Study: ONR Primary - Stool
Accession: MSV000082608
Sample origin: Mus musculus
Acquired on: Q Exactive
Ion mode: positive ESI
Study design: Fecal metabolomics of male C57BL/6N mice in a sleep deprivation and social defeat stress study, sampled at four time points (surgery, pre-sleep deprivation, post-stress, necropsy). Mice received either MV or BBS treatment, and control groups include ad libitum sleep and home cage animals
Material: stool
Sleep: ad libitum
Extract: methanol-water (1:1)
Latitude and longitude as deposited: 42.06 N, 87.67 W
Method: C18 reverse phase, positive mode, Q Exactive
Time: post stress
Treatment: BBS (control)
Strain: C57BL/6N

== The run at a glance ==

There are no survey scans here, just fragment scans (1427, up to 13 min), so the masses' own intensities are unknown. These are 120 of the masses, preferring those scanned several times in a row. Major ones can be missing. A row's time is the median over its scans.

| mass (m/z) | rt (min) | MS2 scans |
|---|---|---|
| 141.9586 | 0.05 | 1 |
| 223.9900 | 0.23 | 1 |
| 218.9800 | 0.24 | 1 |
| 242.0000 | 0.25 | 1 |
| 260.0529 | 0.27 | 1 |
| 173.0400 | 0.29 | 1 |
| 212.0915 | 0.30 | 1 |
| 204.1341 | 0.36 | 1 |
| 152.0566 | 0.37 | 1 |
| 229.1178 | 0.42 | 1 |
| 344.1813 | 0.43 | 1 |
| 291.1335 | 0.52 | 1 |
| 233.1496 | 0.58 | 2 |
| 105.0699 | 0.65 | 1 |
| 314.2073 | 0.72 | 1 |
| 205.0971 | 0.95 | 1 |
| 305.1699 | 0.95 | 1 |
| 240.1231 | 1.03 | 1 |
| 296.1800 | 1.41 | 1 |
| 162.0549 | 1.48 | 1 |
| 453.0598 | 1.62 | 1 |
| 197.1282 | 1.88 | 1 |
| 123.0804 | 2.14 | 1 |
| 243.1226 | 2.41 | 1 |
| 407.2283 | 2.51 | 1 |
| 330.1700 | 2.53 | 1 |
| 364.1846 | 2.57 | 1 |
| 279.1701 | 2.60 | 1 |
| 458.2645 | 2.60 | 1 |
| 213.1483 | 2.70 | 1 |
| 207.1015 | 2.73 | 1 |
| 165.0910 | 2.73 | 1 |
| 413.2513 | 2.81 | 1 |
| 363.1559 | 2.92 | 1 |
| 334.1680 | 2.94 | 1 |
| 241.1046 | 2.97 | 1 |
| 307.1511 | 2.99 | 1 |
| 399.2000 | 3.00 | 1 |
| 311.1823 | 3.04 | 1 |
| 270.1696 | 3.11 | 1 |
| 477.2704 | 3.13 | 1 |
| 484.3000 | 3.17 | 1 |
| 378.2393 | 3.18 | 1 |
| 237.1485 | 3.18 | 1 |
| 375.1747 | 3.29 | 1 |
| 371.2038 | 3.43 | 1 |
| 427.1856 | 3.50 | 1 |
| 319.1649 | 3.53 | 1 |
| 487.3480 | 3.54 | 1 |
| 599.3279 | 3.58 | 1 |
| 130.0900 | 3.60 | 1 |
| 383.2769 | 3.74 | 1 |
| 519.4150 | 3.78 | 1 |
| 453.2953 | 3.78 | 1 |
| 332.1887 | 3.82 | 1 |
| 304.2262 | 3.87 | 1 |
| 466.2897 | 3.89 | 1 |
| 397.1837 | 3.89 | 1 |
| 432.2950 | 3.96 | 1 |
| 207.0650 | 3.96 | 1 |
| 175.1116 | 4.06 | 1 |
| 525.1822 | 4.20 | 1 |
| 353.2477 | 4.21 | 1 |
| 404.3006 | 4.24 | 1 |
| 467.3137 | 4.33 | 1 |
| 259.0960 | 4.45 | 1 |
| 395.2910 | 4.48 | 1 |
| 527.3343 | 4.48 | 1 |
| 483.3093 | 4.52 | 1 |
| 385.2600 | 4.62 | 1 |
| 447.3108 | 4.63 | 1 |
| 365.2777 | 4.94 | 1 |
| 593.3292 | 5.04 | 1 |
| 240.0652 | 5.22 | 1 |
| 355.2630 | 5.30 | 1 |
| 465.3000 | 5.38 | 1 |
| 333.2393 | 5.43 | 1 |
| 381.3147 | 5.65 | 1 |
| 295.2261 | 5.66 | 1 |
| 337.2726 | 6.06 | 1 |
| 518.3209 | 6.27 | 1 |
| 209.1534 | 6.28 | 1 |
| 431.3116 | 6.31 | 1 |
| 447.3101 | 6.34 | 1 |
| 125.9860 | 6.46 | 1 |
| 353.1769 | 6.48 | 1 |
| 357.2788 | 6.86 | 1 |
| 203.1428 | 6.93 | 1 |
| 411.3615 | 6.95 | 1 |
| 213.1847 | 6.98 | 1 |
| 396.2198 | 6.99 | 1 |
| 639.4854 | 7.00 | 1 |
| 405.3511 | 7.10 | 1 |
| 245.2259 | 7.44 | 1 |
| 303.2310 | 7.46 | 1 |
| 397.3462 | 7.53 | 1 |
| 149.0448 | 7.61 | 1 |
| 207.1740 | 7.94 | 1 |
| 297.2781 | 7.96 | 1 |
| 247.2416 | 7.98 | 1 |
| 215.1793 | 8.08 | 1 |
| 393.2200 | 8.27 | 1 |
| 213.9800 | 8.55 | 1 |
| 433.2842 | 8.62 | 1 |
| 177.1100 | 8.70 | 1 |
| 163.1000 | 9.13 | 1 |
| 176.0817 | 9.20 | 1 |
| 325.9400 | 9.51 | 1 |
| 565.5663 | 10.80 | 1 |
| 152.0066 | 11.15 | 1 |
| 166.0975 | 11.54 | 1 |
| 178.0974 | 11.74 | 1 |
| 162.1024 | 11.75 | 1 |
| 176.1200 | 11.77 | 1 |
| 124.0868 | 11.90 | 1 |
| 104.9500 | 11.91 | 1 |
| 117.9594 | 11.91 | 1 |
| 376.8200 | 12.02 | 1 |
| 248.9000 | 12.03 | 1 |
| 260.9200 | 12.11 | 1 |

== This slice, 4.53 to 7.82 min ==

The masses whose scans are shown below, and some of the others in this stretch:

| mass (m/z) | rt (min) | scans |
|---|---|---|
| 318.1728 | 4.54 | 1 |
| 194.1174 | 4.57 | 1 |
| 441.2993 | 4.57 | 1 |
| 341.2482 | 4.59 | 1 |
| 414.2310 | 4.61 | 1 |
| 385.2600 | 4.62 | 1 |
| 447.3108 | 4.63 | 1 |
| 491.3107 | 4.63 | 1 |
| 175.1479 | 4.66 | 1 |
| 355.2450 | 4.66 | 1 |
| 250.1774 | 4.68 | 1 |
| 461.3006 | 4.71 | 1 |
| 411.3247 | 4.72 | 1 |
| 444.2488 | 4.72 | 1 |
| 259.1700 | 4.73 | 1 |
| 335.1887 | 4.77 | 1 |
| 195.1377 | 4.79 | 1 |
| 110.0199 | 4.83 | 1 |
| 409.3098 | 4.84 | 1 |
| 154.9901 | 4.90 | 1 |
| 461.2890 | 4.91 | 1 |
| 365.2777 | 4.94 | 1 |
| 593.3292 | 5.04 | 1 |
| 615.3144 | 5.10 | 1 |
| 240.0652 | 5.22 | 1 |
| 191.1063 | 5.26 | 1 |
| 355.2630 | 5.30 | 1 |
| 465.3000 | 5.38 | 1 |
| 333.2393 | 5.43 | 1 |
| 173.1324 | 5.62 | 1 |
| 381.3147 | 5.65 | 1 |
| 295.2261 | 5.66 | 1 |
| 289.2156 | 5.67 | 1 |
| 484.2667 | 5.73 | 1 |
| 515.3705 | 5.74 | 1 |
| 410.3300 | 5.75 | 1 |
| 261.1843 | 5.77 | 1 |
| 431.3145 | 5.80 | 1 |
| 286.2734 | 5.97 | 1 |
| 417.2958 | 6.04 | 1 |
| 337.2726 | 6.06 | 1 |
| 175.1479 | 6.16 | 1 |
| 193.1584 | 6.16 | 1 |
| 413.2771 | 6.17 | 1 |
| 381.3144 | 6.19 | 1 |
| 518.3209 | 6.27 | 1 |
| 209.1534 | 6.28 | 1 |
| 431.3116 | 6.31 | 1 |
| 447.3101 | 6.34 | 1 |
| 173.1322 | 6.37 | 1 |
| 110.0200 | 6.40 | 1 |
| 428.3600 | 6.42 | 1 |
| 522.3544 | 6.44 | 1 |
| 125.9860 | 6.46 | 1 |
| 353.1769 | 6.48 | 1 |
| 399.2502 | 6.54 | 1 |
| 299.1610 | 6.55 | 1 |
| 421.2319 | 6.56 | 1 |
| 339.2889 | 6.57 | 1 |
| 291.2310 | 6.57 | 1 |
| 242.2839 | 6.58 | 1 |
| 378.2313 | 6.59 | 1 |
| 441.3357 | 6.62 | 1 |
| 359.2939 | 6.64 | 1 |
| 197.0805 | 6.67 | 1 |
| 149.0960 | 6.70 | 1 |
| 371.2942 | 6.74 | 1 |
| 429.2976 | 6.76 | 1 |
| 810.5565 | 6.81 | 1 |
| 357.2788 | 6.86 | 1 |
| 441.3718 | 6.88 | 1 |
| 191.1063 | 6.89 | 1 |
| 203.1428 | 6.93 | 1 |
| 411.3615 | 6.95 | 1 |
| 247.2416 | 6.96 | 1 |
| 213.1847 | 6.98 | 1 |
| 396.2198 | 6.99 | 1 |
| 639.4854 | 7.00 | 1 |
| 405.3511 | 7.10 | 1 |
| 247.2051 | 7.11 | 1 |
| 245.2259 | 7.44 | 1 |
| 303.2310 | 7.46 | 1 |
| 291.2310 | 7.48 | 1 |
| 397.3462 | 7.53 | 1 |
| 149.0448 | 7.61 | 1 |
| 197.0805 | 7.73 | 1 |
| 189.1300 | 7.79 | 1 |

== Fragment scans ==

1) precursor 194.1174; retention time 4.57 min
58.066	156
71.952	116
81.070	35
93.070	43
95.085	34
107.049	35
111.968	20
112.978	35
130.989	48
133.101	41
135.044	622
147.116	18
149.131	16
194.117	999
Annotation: Likely formula C11H16NO2 ([M]+, ion C11H16NO2+).
Fragment ions: 58.066 = C3H8N+ | 81.070 = C6H9+ | 93.070 = C7H9+ | 95.085 = C7H11+ loss of C4H5NO2 | 107.049 = C7H7O+ loss of C4H9NO | 133.101 = C10H13+ loss of CH3NO2 | 135.044 = C8H7O2+ loss of C3H9N | 194.117 = C11H16NO2+ (precursor)
Ranked candidates for C11H16NO2 [M]+: (4-carboxyphenyl)methyl-trimethylazanium, C[N+](C)(C)Cc1ccc(C(=O)O)cc1 0.48 | (3-carboxyphenyl)methyl-trimethylazanium, C[N+](C)(C)Cc1cccc(C(=O)O)c1 0.03 | something else 0.49

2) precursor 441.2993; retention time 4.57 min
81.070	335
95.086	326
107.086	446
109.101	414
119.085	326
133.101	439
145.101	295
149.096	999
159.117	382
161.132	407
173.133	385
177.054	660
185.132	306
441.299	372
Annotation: Fragments with one fitting formula: 173.133 C13H17+, 161.132 C12H17+, 159.117 C12H15+, 149.096 C10H13O+, 145.101 C11H13+, 133.101 C10H13+, 119.085 C9H11+, 109.101 C8H13+, 107.086 C8H11+, 95.086 C7H11+, 81.070 C6H9+. Formula: undetermined. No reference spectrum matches.

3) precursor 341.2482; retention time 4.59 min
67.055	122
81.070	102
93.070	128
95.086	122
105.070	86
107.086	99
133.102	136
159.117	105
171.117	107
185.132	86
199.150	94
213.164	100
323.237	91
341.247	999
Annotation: Tentative composition C23H33O2+.
Fragment ions: 67.055 = C5H7+ | 81.070 = C6H9+ | 93.070 = C7H9+ | 95.086 = C7H11+ | 105.070 = C8H9+ | 107.086 = C8H11+ | 133.102 = C10H13+ | 159.117 = C12H15+ | 171.117 = C13H15+ | 185.132 = C14H17+ | 213.164 = C16H21+ | 323.237 = C23H31O+ loss of H2O | 341.247 = C23H33O2+ (precursor)
Ranked candidates for C23H36O4 [M+H-2H2O]+: Nor-3k, 7a-COOH, CC(CC(=O)O)C1CCC2C3C(O)CC4CC(=O)CCC4(C)C3CCC12C 0.15 | something else 0.85

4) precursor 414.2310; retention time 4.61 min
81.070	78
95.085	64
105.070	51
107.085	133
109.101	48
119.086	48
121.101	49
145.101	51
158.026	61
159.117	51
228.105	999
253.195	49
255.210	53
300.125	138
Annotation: Fragments with one fitting formula: 159.117 C12H15+, 145.101 C11H13+, 107.085 C8H11+, 105.070 C8H9+, 95.085 C7H11+, 81.070 C6H9+. Formula candidates: C21H36NO5S+, score 0.50. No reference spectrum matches.

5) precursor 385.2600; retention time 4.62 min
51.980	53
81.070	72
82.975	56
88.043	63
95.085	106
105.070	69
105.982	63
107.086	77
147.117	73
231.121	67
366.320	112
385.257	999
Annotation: Tentative composition C21H37O6+. A better scan would help confirm this.

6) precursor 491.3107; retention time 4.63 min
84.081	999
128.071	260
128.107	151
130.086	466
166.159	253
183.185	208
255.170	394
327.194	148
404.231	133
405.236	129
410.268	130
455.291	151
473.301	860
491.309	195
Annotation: Tentative composition C27H43N2O6+.
Fragment ions: 84.081 = C5H10N+ | 128.071 = C6H10NO2+ | 128.107 = C7H14NO+ | 130.086 = C6H12NO2+ | 166.159 = C11H20N+ | 183.185 = C11H23N2+ | 255.170 = C13H23N2O3+ | 327.194 = C21H27O3+ | 404.231 = C22H32N2O5+• | 410.268 = C26H36NO3+ | 455.291 = C27H39N2O4+ loss of 2 H2O | 473.301 = C27H41N2O5+ loss of H2O | 491.309 = C27H43N2O6+ (precursor)

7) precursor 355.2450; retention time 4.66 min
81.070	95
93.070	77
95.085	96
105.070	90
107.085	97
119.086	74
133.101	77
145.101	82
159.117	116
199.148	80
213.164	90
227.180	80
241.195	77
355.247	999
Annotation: Fragments with one fitting formula: 159.117 C12H15+, 145.101 C11H13+, 133.101 C10H13+, 119.086 C9H11+, 107.085 C8H11+, 105.070 C8H9+, 95.085 C7H11+, 93.070 C7H9+, 81.070 C6H9+. Formula candidates: C24H35S+, score 0.08. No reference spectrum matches.

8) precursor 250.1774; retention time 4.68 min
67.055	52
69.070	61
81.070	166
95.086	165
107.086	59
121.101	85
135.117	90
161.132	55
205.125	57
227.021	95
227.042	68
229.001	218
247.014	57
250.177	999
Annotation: Likely formula C13H25NO2 ([M+Na]+, ion C13H25NNaO2+). Another ion of the same compound would help confirm this.
Fragment ions: 67.055 = C5H7+ | 69.070 = C5H9+ | 81.070 = C6H9+ | 95.086 = C7H11+ | 107.086 = C8H11+ | 121.101 = C9H13+ | 135.117 = C10H15+ | 161.132 = C12H17+ | 250.177 = C13H25NNaO2+ (precursor)

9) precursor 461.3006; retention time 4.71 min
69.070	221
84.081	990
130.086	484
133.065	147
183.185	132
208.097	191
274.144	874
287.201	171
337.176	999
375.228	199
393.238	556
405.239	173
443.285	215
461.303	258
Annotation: Likely formula C26H40N2O5 ([M+H]+, ion C26H41N2O5+).
Fragment ions: 69.070 = C5H9+ | 84.081 = C5H10N+ | 130.086 = C6H12NO2+ | 133.065 = C9H9O+ | 183.185 = C11H23N2+ | 208.097 = C11H14NO3+ | 274.144 = C16H20NO3+ | 287.201 = C19H27O2+ | 337.176 = C17H25N2O5+ | 375.228 = C21H31N2O4+ loss of C5H10O | 393.238 = C21H33N2O5+ loss of C5H8 | 405.239 = C22H33N2O5+ loss of C4H8 | 461.303 = C26H41N2O5+ (precursor)

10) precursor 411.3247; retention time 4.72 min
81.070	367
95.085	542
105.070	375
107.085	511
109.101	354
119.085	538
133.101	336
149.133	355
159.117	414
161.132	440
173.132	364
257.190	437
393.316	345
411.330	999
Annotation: Precursor loses H2O to 393.316. Fragments with one fitting formula: 173.132 C13H17+, 161.132 C12H17+, 159.117 C12H15+, 149.133 C11H17+, 133.101 C10H13+, 119.085 C9H11+, 109.101 C8H13+, 107.085 C8H11+, 105.070 C8H9+, 95.085 C7H11+, 81.070 C6H9+. Formula: undetermined. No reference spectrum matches.

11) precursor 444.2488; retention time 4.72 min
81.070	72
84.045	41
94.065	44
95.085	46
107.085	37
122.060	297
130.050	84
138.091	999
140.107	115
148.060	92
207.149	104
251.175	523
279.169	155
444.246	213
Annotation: Formula candidates: C24H34N3O5+, score 0.68. Top candidate: [M+H]+ of C24H33N3O5. Under C24H34N3O5+: assigned ions: 279.169 C15H23N2O3+, 251.175 C14H23N2O2+, 207.149 C12H19N2O+, 148.060 C5H10NO4+, 140.107 C8H14NO+, 138.091 C8H12NO+, 130.050 C5H8NO3+, 122.060 C7H8NO+, 95.085 C7H11+, 94.065 C6H8N+, 84.045 C4H6NO+, 81.070 C6H9+. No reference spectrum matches.

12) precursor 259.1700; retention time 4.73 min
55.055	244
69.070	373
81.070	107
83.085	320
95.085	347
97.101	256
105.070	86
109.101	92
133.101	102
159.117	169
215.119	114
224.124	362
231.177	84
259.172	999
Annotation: Fragments with one fitting formula: 159.117 C12H15+, 133.101 C10H13+, 109.101 C8H13+, 105.070 C8H9+, 97.101 C7H13+, 95.085 C7H11+, 83.085 C6H11+, 81.070 C6H9+, 69.070 C5H9+, 55.055 C4H7+. Formula: undetermined. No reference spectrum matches.

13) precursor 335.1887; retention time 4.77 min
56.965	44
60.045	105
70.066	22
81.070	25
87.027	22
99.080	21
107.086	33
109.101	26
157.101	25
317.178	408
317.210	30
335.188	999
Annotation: Tentative composition C19H28ClN2O+. A better scan would help confirm this.
Fragment ions: 60.045 = C2H6NO+ | 70.066 = C4H8N+ | 81.070 = C6H9+ | 99.080 = C6H11O+ | 107.086 = C8H11+ | 109.101 = C8H13+ | 157.101 = C12H13+ | 317.178 = C19H26ClN2+ loss of H2O | 335.188 = C19H28ClN2O+ (precursor)

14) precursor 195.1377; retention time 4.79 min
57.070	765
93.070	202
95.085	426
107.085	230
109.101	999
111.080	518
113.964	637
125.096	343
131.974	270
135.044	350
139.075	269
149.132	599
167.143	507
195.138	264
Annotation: Likely formula C12H18O2 ([M+H]+, ion C12H19O2+).
Fragment ions: 57.070 = C4H9+ | 93.070 = C7H9+ | 95.085 = C7H11+ | 107.085 = C8H11+ loss of C4H8O2 | 109.101 = C8H13+ loss of C4H6O2 | 111.080 = C7H11O+ loss of C5H8O | 125.096 = C8H13O+ loss of C4H6O | 139.075 = C8H11O2+ loss of C4H8 | 149.132 = C11H17+ loss of CH2O2 | 167.143 = C11H19O+ loss of CO | 195.138 = C12H19O2+ (precursor)

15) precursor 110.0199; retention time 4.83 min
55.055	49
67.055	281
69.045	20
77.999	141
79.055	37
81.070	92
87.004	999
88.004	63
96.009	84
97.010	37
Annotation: Formula: undetermined. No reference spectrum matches.

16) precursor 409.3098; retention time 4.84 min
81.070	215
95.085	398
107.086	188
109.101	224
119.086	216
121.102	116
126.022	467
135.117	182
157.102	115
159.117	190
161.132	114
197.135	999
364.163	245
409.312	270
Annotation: The ion is C28H41O2+.
Fragment ions: 81.070 = C6H9+ | 95.085 = C7H11+ | 107.086 = C8H11+ | 109.101 = C8H13+ | 119.086 = C9H11+ | 121.102 = C9H13+ | 135.117 = C10H15+ | 159.117 = C12H15+ | 161.132 = C12H17+ | 409.312 = C28H41O2+ (precursor)

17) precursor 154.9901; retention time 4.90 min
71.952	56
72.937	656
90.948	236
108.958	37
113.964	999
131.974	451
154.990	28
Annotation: Reads as inorganic or metal-containing ion.

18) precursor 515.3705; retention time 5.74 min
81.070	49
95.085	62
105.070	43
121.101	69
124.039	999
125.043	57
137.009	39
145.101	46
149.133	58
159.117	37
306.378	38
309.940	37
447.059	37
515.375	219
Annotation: Fragments with one fitting formula: 149.133 C11H17+, 124.039 C6H6NO2+, 121.101 C9H13+, 95.085 C7H11+. Formula: undetermined. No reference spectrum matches.

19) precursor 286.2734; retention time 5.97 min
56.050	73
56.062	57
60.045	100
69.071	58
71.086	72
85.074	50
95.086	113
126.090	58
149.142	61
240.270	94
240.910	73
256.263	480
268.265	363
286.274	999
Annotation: Likely formula C17H35NO2 ([M+H]+, ion C17H36NO2+).
Fragment ions: 56.050 = C3H6N+ | 60.045 = C2H6NO+ | 69.071 = C5H9+ | 71.086 = C5H11+ | 95.086 = C7H11+ | 256.263 = C16H34NO+ loss of CH2O | 286.274 = C17H36NO2+ (precursor)
Ranked candidates for C17H35NO2 [M+H]+: 3-dehydro-15-methylhexadecasphinganine, CC(C)CCCCCCCCCCCC(=O)C(N)CO 0.14 | 2-amino-1-hydroxyheptadecan-3-one, CCCCCCCCCCCCCCC(=O)C(N)CO 0.04 | something else 0.82

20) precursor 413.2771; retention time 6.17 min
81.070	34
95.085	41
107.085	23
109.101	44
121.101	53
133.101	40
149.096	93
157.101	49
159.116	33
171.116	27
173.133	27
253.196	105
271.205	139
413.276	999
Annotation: Likely formula C23H38N2O3 ([M+Na]+, ion C23H38N2NaO3+). Likely class: Carboxylic acids and derivatives. Another ion of the same compound would help confirm this.
Fragment ions: 81.070 = C6H9+ | 95.085 = C7H11+ | 107.085 = C8H11+ | 109.101 = C8H13+ | 121.101 = C9H13+ | 133.101 = C10H13+ | 149.096 = C10H13O+ | 157.101 = C12H13+ | 159.116 = C12H15+ | 171.116 = C13H15+ | 173.133 = C13H17+ | 253.196 = C19H25+ | 271.205 = C19H27O+ | 413.276 = C23H38N2NaO3+ (precursor)

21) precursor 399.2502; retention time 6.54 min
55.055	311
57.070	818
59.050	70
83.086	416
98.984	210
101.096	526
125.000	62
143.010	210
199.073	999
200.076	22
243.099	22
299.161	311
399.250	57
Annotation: [M+H]+ of C18H39O7P: Tri(butoxyethyl)phosphate, CCCCOCCOP(=O)(OCCOCCCC)OCCOCCCC. Likely class: Organic phosphoric acids and derivatives.
Fragment ions: 55.055 = C4H7+ | 57.070 = C4H9+ (*CCCC) | 59.050 = C3H7O+ | 83.086 = C6H11+ | 98.984 = H4O4P+ | 101.096 = C6H13O+ (*CCOCCCC) | 125.000 = C2H6O4P+ | 143.010 = C2H8O5P+ | 199.073 = C6H16O5P+ | 299.161 = C12H28O6P+ (*OP(=O)(OCCOCCCC)OCCOCCCC) | 399.250 = C18H40O7P+ (precursor)
Ranked candidates for C18H39O7P [M+H]+: Tri(butoxyethyl)phosphate, CCCCOCCOP(=O)(OCCOCCCC)OCCOCCCC 0.97 | something else 0.03

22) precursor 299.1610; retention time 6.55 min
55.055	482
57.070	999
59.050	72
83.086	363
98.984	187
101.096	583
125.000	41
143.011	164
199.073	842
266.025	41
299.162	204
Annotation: [M+H]+, C12H27O6P, P(=O)(O)(OCCOCCCC)OCCOCCCC, Bis(2-butoxyethyl) hydrogen phosphate [level 2] Isomers are not excluded.
Fragment ions: 55.055 = C4H7+ | 57.070 = C4H9+ (*CCCC) | 59.050 = C3H7O+ | 83.086 = C6H11+ | 98.984 = H4O4P+ | 101.096 = C6H13O+ (*CCOCCCC) | 143.011 = C2H8O5P+ | 199.073 = C6H16O5P+ (*OP(=O)(O)OCCOCCCC) | 299.162 = C12H28O6P+ (precursor)

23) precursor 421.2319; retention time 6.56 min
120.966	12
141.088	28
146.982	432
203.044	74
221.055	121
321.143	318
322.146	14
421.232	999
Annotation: Appears at about the same time as scan 21, and together they fit one molecule, C18H39O7P, as [M+H]+ there and [M+Na]+ here. That would make the ion C18H39NaO7P+.
Fragment ions: 141.088 = C6H14NaO2+ | 146.982 = C2H5NaO4P+ | 203.044 = C6H13NaO4P+ | 221.055 = C6H15NaO5P+ | 321.143 = C12H27NaO6P+ | 421.232 = C18H39NaO7P+ (precursor)
Ranked candidates for C18H39O7P [M+Na]+: Tri(butoxyethyl)phosphate, CCCCOCCOP(=O)(OCCOCCCC)OCCOCCCC 0.17 | something else 0.83

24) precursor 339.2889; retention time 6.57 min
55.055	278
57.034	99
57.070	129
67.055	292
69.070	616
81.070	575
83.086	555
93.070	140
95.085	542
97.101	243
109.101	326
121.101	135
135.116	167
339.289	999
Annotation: Likely formula C21H40O4 ([M+H-H2O]+, ion C21H39O3+). Likely class: Glycerolipids.
Fragment ions: 55.055 = C4H7+ | 57.034 = C3H5O+ | 57.070 = C4H9+ | 67.055 = C5H7+ | 69.070 = C5H9+ | 81.070 = C6H9+ | 83.086 = C6H11+ | 93.070 = C7H9+ | 95.085 = C7H11+ | 97.101 = C7H13+ | 109.101 = C8H13+ | 121.101 = C9H13+ | 135.116 = C10H15+ | 339.289 = C21H39O3+ (precursor)

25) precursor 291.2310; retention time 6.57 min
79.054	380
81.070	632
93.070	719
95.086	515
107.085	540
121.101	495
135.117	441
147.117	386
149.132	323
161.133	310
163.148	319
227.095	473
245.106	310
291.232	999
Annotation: Level 4: C19H31O2+.
Fragment ions: 79.054 = C6H7+ | 81.070 = C6H9+ | 93.070 = C7H9+ | 95.086 = C7H11+ | 107.085 = C8H11+ | 121.101 = C9H13+ | 135.117 = C10H15+ | 147.117 = C11H15+ | 149.132 = C11H17+ | 161.133 = C12H17+ | 163.148 = C12H19+ | 291.232 = C19H31O2+ (precursor)

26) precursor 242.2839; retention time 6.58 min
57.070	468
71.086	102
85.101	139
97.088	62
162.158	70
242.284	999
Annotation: The ion is C16H36N+. Likely class: Organonitrogen compounds.
Fragment ions: 57.070 = C4H9+ | 71.086 = C5H11+ | 85.101 = C6H13+ | 242.284 = C16H36N+ (precursor)

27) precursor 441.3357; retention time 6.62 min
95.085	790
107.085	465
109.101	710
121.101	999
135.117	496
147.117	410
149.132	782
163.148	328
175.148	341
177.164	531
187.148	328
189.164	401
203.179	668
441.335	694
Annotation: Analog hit: Obeticholic acid | CCC1C(O)C2C3CCC(C(C)CCC(=O)O)C3(C)CCC2C2(C)CCC(O)CC12 | [M+H-2H2O]+ | delta +56.0262 | +C3H4O. 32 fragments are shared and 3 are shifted. Ion formula C29H45O3+. The formula is firmer than the structure.
Fragment ions: 95.085 = C7H11+ | 107.085 = C8H11+ | 109.101 = C8H13+ | 121.101 = C9H13+ | 135.117 = C10H15+ | 147.117 = C11H15+ | 149.132 = C11H17+ | 163.148 = C12H19+ | 175.148 = C13H19+ | 177.164 = C13H21+ | 187.148 = C14H19+ | 189.164 = C14H21+ | 203.179 = C15H23+ | 441.335 = C29H45O3+ (precursor)

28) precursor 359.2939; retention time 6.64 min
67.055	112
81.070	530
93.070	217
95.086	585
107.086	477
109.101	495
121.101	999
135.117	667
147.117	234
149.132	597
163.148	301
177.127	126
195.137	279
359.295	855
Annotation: Lithocholic acid, C24H40O3, [M+H-H2O]+, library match (level 2). SMILES CC(CCC(=O)O)C1CCC2C3CCC4CC(O)CCC4(C)C3CCC12C. Compound class: Lipids and lipid-like molecules / Steroids and steroid derivatives.
Fragment ions: 67.055 = C5H7+ | 81.070 = C6H9+ | 93.070 = C7H9+ | 95.086 = C7H11+ | 107.086 = C8H11+ | 109.101 = C8H13+ | 121.101 = C9H13+ | 135.117 = C10H15+ | 147.117 = C11H15+ | 149.132 = C11H17+ | 163.148 = C12H19+ | 177.127 = C12H17O+ | 195.137 = C12H19O2+ | 359.295 = C24H39O2+ (precursor)

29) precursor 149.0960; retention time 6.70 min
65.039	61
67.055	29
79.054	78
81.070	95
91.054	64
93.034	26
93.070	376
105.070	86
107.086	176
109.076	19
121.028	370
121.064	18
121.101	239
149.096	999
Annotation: The ion is C10H13O+.
Fragment ions: 65.039 = C5H5+ loss of C5H8O | 67.055 = C5H7+ loss of C5H6O | 79.054 = C6H7+ loss of C4H6O | 81.070 = C6H9+ loss of C4H4O | 91.054 = C7H7+ loss of C3H6O | 93.034 = C6H5O+ loss of C4H8 | 93.070 = C7H9+ loss of C3H4O | 105.070 = C8H9+ loss of C2H4O | 107.086 = C8H11+ loss of C2H2O | 121.064 = C8H9O+ loss of C2H4 | 121.101 = C9H13+ loss of CO | 149.096 = C10H13O+ (precursor)

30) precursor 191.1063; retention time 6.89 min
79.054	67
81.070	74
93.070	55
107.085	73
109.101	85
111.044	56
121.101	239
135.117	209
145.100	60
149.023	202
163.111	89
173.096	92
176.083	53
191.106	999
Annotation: Likely formula C12H14O2 ([M+H]+, ion C12H15O2+).
Fragment ions: 79.054 = C6H7+ | 81.070 = C6H9+ | 93.070 = C7H9+ loss of C5H6O2 | 107.085 = C8H11+ loss of C4H4O2 | 109.101 = C8H13+ loss of C4H2O2 | 111.044 = C6H7O2+ loss of C6H8 | 121.101 = C9H13+ loss of C3H2O2 | 135.117 = C10H15+ loss of C2O2 | 163.111 = C11H15O+ loss of CO | 173.096 = C12H13O+ loss of H2O | 176.083 = C11H12O2+• | 191.106 = C12H15O2+ (precursor)

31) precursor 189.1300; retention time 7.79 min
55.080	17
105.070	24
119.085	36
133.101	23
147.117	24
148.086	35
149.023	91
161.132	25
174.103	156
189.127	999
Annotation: Likely formula C13H16O ([M+H]+, ion C13H17O+).
Fragment ions: 105.070 = C8H9+ loss of C5H8O | 119.085 = C9H11+ loss of C4H6O | 133.101 = C10H13+ loss of C3H4O | 147.117 = C11H15+ loss of C2H2O | 161.132 = C12H17+ loss of CO | 174.103 = C12H14O+• | 189.127 = C13H17O+ (precursor)

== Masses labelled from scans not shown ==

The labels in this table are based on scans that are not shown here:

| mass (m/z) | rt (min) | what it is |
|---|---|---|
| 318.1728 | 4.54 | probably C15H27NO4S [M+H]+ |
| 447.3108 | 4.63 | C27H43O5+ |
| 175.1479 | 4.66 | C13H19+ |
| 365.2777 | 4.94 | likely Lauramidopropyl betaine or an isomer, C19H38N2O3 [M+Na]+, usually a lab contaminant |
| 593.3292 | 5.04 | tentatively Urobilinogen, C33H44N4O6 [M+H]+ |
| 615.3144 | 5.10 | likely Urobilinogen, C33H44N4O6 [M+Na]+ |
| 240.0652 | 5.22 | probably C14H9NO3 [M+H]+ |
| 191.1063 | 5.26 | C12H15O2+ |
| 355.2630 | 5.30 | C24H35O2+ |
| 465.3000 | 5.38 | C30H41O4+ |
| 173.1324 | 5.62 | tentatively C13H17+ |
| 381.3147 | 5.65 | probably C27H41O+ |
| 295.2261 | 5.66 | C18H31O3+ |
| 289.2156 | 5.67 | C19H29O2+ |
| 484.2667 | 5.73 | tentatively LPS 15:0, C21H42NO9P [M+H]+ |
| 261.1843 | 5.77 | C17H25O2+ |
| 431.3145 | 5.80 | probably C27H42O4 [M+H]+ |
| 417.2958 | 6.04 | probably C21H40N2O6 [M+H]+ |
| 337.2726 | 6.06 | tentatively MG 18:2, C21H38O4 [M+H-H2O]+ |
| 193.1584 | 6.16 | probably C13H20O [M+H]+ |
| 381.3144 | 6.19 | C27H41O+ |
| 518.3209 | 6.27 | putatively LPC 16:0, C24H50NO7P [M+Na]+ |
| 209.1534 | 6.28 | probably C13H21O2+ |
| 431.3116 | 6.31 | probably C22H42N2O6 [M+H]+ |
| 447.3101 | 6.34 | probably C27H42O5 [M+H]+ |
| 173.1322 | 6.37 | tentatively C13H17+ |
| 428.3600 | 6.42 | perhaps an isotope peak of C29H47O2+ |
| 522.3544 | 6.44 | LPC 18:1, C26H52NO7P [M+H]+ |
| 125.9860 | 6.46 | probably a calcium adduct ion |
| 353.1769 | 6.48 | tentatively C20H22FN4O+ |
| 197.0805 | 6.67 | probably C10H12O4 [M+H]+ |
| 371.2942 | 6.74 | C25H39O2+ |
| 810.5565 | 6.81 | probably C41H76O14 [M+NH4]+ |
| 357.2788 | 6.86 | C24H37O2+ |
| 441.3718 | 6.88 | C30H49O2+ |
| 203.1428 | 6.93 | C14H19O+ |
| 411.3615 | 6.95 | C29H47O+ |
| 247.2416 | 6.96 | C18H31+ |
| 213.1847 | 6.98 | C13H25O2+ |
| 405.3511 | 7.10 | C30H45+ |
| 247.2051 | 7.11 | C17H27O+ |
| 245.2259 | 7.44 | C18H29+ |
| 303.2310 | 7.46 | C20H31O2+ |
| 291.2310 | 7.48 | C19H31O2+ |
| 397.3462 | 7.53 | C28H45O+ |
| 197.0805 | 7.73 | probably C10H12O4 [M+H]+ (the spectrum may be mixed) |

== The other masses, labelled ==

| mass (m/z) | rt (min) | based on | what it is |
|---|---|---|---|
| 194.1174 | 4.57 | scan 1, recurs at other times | probably C11H16NO2 [M]+ (perhaps background, or a peak's tail) |
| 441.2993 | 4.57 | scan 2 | unknown |
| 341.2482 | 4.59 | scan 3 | tentatively C23H33O2+ |
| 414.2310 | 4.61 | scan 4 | unknown |
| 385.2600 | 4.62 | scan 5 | tentatively C21H37O6+ |
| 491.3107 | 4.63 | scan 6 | tentatively C27H43N2O6+ |
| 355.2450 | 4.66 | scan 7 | unknown |
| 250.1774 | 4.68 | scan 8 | probably C13H25NO2 [M+Na]+ |
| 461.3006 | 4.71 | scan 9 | probably C26H40N2O5 [M+H]+ |
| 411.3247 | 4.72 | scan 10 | unknown |
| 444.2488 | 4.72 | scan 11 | unknown |
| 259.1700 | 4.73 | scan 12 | unknown |
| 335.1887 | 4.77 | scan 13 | tentatively C19H28ClN2O+ |
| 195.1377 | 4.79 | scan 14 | probably C12H18O2 [M+H]+ |
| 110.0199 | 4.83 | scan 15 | unknown |
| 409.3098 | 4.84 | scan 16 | C28H41O2+ |
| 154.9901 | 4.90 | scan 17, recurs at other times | probably an inorganic or metal-containing ion (perhaps background, or a peak's tail) |
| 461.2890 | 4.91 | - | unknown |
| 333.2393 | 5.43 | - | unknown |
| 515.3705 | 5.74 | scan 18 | unknown |
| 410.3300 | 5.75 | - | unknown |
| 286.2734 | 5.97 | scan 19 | probably C17H35NO2 [M+H]+ |
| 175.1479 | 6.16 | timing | probably [M+H-H2O]+ of the molecule that gives 193.1584 (C13H20O) |
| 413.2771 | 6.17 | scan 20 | probably C23H38N2O3 [M+Na]+ |
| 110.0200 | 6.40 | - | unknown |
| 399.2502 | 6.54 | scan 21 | Tri(butoxyethyl)phosphate, C18H39O7P [M+H]+, usually a lab contaminant |
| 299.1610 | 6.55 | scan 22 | putatively Bis(2-butoxyethyl) hydrogen phosphate, C12H27O6P [M+H]+, usually a lab contaminant |
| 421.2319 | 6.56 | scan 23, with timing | probably [M+Na]+ of the molecule that gives 399.2502 (Tri(butoxyethyl)phosphate), usually a lab contaminant |
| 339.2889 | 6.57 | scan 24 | probably C21H40O4 [M+H-H2O]+ |
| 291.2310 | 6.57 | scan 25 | C19H31O2+ |
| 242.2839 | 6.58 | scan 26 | C16H36N+ |
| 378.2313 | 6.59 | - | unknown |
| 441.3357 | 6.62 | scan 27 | C29H45O3+ |
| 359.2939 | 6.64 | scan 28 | putatively Lithocholic acid, C24H40O3 [M+H-H2O]+ |
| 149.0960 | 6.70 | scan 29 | C10H13O+ |
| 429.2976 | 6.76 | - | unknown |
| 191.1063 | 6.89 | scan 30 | probably C12H14O2 [M+H]+ |
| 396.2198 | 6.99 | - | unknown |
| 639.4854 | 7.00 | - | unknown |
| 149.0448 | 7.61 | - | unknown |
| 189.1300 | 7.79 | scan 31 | probably C13H16O [M+H]+ |

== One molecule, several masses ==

- At 6.16 min, 2 masses probably come from one molecule, C13H20O: 193.1584 [M+H]+ and 175.1479 [M+H-H2O]+.
- At 6.54 min, 2 masses probably come from one molecule, Tri(butoxyethyl)phosphate (C18H39O7P), usually a lab contaminant: 399.2502 [M+H]+ and 421.2319 [M+Na]+.